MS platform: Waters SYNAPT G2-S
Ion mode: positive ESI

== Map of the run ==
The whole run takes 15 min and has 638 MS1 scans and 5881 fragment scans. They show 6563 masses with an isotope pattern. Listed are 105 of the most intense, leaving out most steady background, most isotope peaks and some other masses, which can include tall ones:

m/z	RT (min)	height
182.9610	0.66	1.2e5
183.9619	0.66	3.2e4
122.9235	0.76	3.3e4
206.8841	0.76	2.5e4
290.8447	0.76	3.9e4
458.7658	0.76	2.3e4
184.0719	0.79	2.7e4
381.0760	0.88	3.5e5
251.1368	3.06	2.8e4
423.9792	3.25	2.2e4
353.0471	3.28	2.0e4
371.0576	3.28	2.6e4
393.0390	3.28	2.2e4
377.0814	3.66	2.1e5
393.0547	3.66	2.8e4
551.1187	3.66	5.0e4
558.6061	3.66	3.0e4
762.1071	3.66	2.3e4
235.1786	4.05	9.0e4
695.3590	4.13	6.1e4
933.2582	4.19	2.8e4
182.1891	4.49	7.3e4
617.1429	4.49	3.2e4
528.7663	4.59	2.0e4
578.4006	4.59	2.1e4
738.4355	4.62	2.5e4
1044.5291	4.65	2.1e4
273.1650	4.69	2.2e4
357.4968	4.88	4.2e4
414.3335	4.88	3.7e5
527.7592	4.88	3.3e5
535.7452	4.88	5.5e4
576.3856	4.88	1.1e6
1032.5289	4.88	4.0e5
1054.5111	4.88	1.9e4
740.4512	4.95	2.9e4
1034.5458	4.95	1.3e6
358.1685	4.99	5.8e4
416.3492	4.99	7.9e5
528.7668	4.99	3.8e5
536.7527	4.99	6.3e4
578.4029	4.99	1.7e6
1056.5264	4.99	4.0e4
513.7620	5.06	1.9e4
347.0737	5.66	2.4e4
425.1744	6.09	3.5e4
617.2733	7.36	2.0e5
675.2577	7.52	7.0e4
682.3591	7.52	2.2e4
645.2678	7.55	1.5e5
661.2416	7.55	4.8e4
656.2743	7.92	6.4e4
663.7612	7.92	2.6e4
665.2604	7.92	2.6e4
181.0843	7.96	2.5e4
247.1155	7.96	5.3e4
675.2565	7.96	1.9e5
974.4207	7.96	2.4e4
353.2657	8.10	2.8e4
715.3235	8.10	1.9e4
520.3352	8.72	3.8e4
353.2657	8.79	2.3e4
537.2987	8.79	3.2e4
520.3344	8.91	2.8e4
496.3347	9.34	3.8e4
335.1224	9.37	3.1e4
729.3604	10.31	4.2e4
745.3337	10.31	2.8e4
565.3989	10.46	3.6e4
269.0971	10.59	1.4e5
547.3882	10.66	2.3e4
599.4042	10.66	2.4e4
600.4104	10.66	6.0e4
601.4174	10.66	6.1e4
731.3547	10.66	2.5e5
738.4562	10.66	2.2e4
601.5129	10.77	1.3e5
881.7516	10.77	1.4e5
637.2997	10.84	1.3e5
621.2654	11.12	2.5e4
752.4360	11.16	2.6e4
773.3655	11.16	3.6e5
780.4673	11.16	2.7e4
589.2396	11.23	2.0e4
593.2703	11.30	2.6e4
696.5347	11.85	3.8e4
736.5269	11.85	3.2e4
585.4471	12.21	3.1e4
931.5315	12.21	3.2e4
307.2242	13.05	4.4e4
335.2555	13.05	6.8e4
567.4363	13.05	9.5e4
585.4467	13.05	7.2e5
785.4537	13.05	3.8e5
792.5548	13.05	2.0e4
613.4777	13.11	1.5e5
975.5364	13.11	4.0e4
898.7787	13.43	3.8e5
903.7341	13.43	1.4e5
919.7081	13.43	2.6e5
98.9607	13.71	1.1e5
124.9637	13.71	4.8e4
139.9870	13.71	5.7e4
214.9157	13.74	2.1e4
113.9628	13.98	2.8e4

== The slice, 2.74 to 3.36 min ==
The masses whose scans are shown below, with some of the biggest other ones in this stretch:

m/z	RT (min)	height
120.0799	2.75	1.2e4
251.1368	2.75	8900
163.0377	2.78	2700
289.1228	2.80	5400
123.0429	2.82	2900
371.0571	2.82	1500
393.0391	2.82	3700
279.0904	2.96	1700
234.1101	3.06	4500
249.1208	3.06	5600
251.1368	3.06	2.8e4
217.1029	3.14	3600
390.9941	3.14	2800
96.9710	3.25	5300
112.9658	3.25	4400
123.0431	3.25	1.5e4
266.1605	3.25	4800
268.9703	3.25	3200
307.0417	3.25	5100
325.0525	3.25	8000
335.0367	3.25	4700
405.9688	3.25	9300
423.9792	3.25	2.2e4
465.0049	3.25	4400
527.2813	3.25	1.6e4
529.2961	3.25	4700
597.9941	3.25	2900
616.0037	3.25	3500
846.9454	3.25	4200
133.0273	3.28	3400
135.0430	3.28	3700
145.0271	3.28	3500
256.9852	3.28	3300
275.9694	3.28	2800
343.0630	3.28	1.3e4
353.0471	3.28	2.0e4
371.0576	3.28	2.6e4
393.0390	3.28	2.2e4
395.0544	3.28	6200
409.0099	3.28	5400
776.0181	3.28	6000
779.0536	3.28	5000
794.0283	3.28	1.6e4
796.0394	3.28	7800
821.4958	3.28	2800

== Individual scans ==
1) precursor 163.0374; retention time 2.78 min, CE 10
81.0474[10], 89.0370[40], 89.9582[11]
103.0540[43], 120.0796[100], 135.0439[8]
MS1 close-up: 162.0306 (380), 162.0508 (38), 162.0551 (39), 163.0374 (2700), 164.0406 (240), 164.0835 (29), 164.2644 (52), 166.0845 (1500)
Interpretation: Neutral losses: C2H2O3 to 89.0370.

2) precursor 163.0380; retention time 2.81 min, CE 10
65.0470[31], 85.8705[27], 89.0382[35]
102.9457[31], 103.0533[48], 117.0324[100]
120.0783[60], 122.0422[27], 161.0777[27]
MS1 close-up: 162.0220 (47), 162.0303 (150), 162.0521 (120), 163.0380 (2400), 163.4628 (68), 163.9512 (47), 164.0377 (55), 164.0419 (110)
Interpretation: Tentative composition C9H7O3+. May be an in-source fragment. Much of the strong signal is not assigned to this ion.

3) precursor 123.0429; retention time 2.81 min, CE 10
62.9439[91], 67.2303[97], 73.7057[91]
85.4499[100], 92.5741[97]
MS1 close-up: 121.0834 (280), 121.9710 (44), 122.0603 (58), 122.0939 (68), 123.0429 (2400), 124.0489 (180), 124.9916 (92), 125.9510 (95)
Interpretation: Tentative composition C7H7O2+. A better scan would help confirm this. Much of the strong signal is not assigned to this ion.

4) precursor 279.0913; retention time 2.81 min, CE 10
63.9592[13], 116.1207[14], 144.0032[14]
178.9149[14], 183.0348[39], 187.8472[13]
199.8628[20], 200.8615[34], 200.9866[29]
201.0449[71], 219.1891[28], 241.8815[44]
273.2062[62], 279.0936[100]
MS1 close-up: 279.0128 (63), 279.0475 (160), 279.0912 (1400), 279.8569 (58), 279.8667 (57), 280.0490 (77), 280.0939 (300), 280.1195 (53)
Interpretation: [M+H]+ of C18H15OP; probably Triphenylphosphine oxide, O=P(c1ccccc1)(c1ccccc1)c1ccccc1 or a near isomer. Much of the strong signal is not assigned to this ion.

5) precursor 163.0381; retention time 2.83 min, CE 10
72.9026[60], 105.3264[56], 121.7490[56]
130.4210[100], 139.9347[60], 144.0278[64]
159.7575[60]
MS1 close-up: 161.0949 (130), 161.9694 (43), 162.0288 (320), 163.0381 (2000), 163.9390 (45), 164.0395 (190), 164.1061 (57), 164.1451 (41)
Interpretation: Tentative composition C9H7O3+. May be an in-source fragment. Much of the strong signal is not assigned to this ion.

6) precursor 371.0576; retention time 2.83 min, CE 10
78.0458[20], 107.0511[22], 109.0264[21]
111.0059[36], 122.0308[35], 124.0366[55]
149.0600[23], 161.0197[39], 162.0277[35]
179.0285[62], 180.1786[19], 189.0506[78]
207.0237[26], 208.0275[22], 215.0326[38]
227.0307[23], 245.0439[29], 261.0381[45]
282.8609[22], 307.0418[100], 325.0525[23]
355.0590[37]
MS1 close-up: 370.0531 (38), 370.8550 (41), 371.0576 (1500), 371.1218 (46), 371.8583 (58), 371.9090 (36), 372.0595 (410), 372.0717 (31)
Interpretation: Neutral losses: CH2O2 to 325.0525, CH2O2 + H2O to 307.0418.

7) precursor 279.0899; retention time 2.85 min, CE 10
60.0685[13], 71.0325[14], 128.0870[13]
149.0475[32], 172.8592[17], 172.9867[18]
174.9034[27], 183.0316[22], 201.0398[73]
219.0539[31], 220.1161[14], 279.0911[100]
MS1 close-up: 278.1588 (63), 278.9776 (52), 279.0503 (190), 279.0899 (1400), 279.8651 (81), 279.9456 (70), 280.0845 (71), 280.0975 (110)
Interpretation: The ion is C18H16OP+. A better scan would help confirm this. Much of the strong signal is not assigned to this ion.

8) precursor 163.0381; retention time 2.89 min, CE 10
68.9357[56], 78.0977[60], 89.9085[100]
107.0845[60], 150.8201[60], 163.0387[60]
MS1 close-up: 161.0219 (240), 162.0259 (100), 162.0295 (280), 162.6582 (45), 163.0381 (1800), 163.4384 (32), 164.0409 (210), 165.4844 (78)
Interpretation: Tentative composition C9H7O3+. A better scan would help confirm this. Much of the strong signal is not assigned to this ion.

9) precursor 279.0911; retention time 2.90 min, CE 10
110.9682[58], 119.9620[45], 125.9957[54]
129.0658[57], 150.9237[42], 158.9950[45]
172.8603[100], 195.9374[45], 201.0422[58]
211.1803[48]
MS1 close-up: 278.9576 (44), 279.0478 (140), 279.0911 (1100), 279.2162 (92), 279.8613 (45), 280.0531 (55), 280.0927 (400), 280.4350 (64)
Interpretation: The ion is C18H16OP+. A better scan would help confirm this. Much of the strong signal is not assigned to this ion.

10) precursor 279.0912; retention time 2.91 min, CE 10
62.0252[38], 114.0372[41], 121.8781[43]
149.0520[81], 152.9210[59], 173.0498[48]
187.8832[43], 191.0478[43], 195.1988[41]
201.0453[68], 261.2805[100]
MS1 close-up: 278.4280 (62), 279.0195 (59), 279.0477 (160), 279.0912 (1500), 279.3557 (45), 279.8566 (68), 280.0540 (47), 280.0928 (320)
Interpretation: Tentative composition C18H16OP+. Much of the strong signal is not assigned to this ion.

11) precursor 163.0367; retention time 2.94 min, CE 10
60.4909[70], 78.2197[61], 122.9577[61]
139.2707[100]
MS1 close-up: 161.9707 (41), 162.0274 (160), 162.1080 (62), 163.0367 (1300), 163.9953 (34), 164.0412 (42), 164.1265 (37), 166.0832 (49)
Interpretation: Tentative composition C9H7O3+. A better scan would help confirm this. Much of the strong signal is not assigned to this ion.

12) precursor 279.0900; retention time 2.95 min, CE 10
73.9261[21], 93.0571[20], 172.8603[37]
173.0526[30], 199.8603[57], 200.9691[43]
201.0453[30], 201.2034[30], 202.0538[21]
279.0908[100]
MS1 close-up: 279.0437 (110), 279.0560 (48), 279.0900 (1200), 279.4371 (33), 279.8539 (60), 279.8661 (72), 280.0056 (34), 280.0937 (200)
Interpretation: Tentative composition C18H16OP+.

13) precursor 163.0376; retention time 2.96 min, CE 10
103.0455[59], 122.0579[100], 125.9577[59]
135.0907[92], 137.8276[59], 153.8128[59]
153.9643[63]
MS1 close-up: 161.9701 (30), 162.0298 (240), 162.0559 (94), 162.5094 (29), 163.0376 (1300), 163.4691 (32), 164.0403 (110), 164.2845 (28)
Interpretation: Tentative composition C9H7O3+. A better scan would help confirm this. Much of the strong signal is not assigned to this ion.

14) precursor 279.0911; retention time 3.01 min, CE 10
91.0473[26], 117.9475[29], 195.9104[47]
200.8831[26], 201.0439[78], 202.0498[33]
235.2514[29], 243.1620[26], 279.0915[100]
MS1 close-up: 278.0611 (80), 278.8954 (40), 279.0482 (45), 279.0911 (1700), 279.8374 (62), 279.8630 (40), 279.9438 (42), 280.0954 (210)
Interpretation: Tentative composition C18H16OP+. Much of the strong signal is not assigned to this ion.

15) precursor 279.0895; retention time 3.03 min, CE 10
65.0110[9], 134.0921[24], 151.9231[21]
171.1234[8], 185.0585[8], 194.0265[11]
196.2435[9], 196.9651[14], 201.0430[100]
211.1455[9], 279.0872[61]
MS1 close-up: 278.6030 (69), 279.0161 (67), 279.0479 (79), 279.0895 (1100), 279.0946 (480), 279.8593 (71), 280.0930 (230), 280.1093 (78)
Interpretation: Neutral losses: C6H6 to 201.0430. Tentative formulas, best first: C12H15N4O2S+, score 0.39.

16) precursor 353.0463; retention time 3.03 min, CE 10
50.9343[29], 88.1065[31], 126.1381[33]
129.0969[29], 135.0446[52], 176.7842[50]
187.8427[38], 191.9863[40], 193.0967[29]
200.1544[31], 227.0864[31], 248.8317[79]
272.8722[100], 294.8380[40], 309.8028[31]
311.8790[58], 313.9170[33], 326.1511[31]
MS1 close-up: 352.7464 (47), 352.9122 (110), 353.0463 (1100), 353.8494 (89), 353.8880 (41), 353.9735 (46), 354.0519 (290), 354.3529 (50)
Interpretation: Tentative composition C15H13O10+. A better scan would help confirm this. Much of the strong signal is not assigned to this ion.

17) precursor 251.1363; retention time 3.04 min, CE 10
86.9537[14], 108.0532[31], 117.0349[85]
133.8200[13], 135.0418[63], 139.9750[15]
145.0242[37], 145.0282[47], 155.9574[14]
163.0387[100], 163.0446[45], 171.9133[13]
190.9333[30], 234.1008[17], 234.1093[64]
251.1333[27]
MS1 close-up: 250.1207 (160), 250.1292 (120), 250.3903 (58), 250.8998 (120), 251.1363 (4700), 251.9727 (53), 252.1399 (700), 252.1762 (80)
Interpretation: [M+H]+ of C13H18N2O3, probably Caffeoyl putrescin, NCCCCNC(=O)C=Cc1ccc(O)c(O)c1.

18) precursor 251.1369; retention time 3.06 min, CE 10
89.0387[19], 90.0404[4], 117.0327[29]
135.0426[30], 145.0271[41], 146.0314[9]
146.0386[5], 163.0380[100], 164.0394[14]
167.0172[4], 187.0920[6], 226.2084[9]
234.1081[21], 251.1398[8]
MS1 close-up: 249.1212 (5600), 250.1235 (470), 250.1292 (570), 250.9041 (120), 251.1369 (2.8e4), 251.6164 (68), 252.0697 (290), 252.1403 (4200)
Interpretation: Tentatively Caffeoyl putrescin, NCCCCNC(=O)C=Cc1ccc(O)c(O)c1 (C13H18N2O3, [M+H]+). A better scan would help confirm this.
Fragment ions:
- 89.0387 = C7H5+ (C6H14N2O3 lost)
- 117.0327 = C8H5O+ (C5H14N2O2 lost)
- 135.0426 = C8H7O2+ (C5H12N2O lost)
- 163.0380 = C9H7O3+ (C4H12N2 lost)
- 251.1398 = precursor
Candidates for C13H18N2O3 [M+H]+, with the chance of each:
- Caffeoyl putrescin, NCCCCNC(=O)C=Cc1ccc(O)c(O)c1, p=0.62
- other, p=0.38

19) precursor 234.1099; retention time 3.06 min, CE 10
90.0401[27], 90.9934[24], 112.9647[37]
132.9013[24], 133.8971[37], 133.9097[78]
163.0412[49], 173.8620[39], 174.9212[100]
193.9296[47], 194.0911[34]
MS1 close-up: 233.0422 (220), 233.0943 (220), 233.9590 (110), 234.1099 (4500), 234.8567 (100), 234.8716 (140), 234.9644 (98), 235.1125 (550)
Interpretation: Comes out with scan 17, and the two masses fit one molecule, C13H18N2O3, as [M+H]+ there and [M+H-NH3]+ here. That would make the ion C13H16NO3+.

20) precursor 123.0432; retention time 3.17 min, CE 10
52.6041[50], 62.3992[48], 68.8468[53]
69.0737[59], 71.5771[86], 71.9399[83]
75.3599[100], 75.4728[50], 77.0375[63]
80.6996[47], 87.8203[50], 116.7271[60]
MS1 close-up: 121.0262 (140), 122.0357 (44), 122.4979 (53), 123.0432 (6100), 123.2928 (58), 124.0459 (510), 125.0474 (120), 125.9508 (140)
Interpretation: Tentative composition C7H7O2+. Much of the strong signal is not assigned to this ion.

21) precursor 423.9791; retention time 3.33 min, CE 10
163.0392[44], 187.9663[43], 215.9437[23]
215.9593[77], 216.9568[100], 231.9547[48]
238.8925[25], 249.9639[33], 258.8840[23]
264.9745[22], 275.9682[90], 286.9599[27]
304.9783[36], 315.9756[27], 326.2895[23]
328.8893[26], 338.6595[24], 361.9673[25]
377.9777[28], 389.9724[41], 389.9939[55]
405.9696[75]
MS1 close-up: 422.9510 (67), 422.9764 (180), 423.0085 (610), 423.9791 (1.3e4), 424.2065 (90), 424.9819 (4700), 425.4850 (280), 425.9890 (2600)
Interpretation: Neutral losses: H2O to 405.9696, H2S to 389.9939.

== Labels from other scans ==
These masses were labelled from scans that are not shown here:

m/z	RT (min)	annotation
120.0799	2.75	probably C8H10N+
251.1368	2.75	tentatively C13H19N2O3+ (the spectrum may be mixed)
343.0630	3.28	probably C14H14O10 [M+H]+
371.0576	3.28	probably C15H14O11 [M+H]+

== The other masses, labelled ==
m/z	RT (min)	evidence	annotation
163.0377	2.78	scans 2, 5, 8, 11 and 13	tentatively C9H7O3+ (the spectrum may be mixed)
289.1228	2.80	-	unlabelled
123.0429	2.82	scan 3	tentatively C7H7O2+ (the spectrum may be mixed)
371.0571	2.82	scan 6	unlabelled
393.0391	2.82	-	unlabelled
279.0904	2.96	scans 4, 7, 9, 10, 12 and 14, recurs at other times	likely Triphenylphosphine oxide or an isomer, C18H15OP [M+H]+ (the spectrum may be mixed), usually a lab contaminant (perhaps background, or a peak's tail)
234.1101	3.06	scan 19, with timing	probably [M+H-NH3]+ of the molecule that gives 251.1368 (likely Caffeoyl putrescin)
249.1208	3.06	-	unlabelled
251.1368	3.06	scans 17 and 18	likely Caffeoyl putrescin, C13H18N2O3 [M+H]+
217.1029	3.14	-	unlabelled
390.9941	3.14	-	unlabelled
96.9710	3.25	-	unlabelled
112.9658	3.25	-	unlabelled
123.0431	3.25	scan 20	tentatively C7H7O2+ (the spectrum may be mixed)
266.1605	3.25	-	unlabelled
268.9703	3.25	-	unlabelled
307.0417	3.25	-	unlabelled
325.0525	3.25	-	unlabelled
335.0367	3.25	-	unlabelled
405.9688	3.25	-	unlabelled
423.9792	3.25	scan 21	unlabelled
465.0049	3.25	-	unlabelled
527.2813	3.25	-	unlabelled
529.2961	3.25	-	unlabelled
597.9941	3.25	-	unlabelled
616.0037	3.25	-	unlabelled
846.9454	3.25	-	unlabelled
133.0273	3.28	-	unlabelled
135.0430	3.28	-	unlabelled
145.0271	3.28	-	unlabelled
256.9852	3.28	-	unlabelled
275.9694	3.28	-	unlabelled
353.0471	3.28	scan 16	tentatively C15H13O10+ (the spectrum may be mixed)
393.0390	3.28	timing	probably [M+Na]+ of the molecule that gives 371.0576 (C15H14O11)
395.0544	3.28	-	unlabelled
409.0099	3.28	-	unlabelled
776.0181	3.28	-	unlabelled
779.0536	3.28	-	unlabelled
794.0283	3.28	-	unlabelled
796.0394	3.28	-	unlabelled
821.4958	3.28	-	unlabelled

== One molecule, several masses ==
- At 3.06 min, 2 masses probably come from one molecule, likely Caffeoyl putrescin (C13H18N2O3): 251.1368 [M+H]+ and 234.1101 [M+H-NH3]+.
- At 3.28 min, 2 masses probably come from one molecule, C15H14O11: 371.0576 [M+H]+ and 393.0390 [M+Na]+.